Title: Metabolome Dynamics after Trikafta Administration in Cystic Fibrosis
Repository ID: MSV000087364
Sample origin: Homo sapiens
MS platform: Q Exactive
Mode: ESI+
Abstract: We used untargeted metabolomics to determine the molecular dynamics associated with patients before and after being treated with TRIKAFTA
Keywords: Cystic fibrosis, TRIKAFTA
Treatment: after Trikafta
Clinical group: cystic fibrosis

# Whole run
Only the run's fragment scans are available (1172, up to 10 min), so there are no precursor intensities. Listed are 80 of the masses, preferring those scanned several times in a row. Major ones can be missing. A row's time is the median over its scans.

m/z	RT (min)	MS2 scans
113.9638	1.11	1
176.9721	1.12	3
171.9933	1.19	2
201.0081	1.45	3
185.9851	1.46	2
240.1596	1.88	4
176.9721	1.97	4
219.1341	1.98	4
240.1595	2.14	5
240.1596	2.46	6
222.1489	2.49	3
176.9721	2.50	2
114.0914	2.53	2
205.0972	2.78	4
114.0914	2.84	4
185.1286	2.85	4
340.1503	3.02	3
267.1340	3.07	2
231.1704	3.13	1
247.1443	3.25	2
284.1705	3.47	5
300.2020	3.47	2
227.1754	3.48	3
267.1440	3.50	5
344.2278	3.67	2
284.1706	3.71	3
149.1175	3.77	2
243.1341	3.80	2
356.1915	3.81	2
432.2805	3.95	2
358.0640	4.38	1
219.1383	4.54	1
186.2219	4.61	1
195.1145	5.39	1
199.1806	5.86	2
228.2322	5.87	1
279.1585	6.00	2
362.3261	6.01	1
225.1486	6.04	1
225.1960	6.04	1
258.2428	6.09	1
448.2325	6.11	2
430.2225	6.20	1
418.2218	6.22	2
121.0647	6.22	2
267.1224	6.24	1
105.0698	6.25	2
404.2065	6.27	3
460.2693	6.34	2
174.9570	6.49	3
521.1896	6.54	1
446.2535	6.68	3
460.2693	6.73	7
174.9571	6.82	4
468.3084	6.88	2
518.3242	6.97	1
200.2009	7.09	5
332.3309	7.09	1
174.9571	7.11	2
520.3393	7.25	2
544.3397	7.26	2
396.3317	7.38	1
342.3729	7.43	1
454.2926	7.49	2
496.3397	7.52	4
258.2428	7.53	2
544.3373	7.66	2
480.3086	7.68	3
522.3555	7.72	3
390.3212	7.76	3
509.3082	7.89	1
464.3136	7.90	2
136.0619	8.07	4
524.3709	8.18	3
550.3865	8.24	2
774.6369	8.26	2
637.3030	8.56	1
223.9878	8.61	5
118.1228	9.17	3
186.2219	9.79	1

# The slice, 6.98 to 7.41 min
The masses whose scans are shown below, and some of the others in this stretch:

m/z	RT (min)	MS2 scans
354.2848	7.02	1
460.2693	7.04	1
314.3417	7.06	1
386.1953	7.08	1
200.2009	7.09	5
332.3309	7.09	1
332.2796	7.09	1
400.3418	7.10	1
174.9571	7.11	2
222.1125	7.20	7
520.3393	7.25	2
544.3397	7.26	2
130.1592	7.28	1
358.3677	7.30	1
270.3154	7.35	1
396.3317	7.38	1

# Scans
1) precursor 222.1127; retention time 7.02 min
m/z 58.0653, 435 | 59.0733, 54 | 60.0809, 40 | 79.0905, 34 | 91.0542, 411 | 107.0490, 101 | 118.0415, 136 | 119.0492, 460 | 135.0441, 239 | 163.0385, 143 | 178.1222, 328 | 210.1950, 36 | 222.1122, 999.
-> The ion is C12H16NO3+.
Peaks: m/z 222.1122 C12H16NO3+ precursor; m/z 178.1222 C11H16NO+ (CO2 lost); m/z 163.0385 C9H7O3+ (C3H9N lost); m/z 135.0441 C8H7O2+ (C4H9NO lost); m/z 119.0492 C8H7O+; m/z 118.0415 C8H6O+•; m/z 107.0490 C7H7O+; m/z 91.0542 C7H7+; m/z 60.0809 C3H10N+; m/z 58.0653 C3H8N+

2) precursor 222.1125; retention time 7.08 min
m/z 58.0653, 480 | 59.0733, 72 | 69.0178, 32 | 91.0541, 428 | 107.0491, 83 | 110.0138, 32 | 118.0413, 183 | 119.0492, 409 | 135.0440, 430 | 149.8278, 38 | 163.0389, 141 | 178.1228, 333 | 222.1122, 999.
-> The ion is C12H16NO3+.
Peaks: m/z 222.1122 C12H16NO3+ precursor; m/z 178.1228 C11H16NO+ (CO2 lost); m/z 163.0389 C9H7O3+ (C3H9N lost); m/z 135.0440 C8H7O2+ (C4H9NO lost); m/z 119.0492 C8H7O+; m/z 118.0413 C8H6O+•; m/z 107.0491 C7H7O+; m/z 91.0541 C7H7+; m/z 58.0653 C3H8N+

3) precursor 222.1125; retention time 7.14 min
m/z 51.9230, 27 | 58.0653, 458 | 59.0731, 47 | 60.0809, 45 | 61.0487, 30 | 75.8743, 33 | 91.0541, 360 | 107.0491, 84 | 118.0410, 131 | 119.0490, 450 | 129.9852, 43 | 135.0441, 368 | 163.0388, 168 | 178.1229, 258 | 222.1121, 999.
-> The ion is C12H16NO3+.
Peaks: m/z 222.1121 C12H16NO3+ precursor; m/z 178.1229 C11H16NO+ (CO2 lost); m/z 163.0388 C9H7O3+ (C3H9N lost); m/z 135.0441 C8H7O2+ (C4H9NO lost); m/z 119.0490 C8H7O+; m/z 118.0410 C8H6O+•; m/z 107.0491 C7H7O+; m/z 91.0541 C7H7+; m/z 60.0809 C3H10N+; m/z 58.0653 C3H8N+

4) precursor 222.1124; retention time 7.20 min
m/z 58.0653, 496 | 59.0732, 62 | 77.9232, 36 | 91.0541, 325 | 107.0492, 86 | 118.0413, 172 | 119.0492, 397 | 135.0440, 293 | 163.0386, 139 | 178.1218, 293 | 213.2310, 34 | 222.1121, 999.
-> The ion is C12H16NO3+.
Peaks: m/z 222.1121 C12H16NO3+ precursor; m/z 178.1218 C11H16NO+ (CO2 lost); m/z 163.0386 C9H7O3+ (C3H9N lost); m/z 135.0440 C8H7O2+ (C4H9NO lost); m/z 119.0492 C8H7O+; m/z 118.0413 C8H6O+•; m/z 107.0492 C7H7O+; m/z 91.0541 C7H7+; m/z 58.0653 C3H8N+

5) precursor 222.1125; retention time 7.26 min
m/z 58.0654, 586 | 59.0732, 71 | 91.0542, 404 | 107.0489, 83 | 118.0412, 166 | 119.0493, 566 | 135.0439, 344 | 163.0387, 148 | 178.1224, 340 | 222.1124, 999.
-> The ion is C12H16NO3+.
Peaks: m/z 222.1124 C12H16NO3+ precursor; m/z 178.1224 C11H16NO+ (CO2 lost); m/z 163.0387 C9H7O3+ (C3H9N lost); m/z 135.0439 C8H7O2+ (C4H9NO lost); m/z 119.0493 C8H7O+; m/z 118.0412 C8H6O+•; m/z 107.0489 C7H7O+; m/z 91.0542 C7H7+; m/z 58.0654 C3H8N+

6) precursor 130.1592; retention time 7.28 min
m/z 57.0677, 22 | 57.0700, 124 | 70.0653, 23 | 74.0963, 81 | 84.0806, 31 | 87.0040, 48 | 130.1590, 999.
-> The ion is C8H20N+. Class: Organonitrogen compounds.
Peaks: m/z 130.1590 C8H20N+ precursor; m/z 74.0963 C4H12N+ (C4H8 lost); m/z 57.0700 C4H9+ (C4H11N lost)

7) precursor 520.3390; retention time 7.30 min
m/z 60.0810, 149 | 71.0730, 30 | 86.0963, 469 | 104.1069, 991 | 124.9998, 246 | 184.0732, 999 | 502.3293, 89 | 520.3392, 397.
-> [M+H]+ of LPC 18:2, C26H50NO7P (rule-based lipid annotation).
Peaks: m/z 520.3392 C26H51NO7P+ precursor; m/z 502.3293 C26H49NO6P+ (H2O lost); m/z 184.0732 C5H15NO4P+; m/z 124.9998 C2H6O4P+; m/z 104.1069 C5H14NO+; m/z 86.0963 C5H12N+; m/z 60.0810 C3H10N+

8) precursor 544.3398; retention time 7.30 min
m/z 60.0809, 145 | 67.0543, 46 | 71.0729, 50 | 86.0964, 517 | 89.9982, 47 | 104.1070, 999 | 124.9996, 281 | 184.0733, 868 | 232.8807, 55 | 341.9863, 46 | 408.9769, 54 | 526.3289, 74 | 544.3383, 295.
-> [M+H]+ of LPC 20:4, C28H50NO7P (rule-based lipid annotation). The chain is known only by its carbons and double bonds.
Peaks: m/z 544.3383 C28H51NO7P+ precursor; m/z 526.3289 C28H49NO6P+ (H2O lost); m/z 184.0733 C5H15NO4P+; m/z 124.9996 C2H6O4P+; m/z 104.1070 C5H14NO+; m/z 86.0964 C5H12N+; m/z 67.0543 C5H7+; m/z 60.0809 C3H10N+

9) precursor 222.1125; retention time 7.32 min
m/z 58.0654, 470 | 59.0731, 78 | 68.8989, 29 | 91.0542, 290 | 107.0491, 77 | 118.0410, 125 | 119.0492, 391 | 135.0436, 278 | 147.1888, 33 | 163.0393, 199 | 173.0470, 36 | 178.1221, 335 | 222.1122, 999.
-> The ion is C12H16NO3+.
Peaks: m/z 222.1122 C12H16NO3+ precursor; m/z 178.1221 C11H16NO+ (CO2 lost); m/z 163.0393 C9H7O3+ (C3H9N lost); m/z 135.0436 C8H7O2+ (C4H9NO lost); m/z 119.0492 C8H7O+; m/z 118.0410 C8H6O+•; m/z 107.0491 C7H7O+; m/z 91.0542 C7H7+; m/z 58.0654 C3H8N+

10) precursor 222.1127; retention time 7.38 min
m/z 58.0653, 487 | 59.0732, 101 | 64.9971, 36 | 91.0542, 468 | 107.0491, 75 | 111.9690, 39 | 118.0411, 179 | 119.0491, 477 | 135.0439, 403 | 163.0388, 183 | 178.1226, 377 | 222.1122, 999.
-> The ion is C12H16NO3+.
Peaks: m/z 222.1122 C12H16NO3+ precursor; m/z 178.1226 C11H16NO+ (CO2 lost); m/z 163.0388 C9H7O3+ (C3H9N lost); m/z 135.0439 C8H7O2+ (C4H9NO lost); m/z 119.0491 C8H7O+; m/z 118.0411 C8H6O+•; m/z 107.0491 C7H7O+; m/z 91.0542 C7H7+; m/z 58.0653 C3H8N+

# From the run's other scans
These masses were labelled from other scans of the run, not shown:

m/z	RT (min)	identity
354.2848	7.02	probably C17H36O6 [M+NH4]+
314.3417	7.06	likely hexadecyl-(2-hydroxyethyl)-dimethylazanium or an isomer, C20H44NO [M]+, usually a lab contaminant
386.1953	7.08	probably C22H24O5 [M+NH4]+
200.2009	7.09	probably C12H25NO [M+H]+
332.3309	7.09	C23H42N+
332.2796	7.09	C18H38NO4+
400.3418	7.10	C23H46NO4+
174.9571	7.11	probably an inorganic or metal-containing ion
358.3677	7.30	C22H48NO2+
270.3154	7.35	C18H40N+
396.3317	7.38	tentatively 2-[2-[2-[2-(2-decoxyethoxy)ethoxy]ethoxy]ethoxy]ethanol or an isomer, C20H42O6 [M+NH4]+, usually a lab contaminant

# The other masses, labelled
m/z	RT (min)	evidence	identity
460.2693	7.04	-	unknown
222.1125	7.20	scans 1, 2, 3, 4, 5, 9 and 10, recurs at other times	C12H16NO3+ (perhaps background, or a peak's tail)
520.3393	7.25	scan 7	LPC 18:2, C26H50NO7P [M+H]+
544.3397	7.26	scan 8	LPC 20:4, C28H50NO7P [M+H]+
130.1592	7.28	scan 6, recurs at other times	C8H20N+ (perhaps background, or a peak's tail)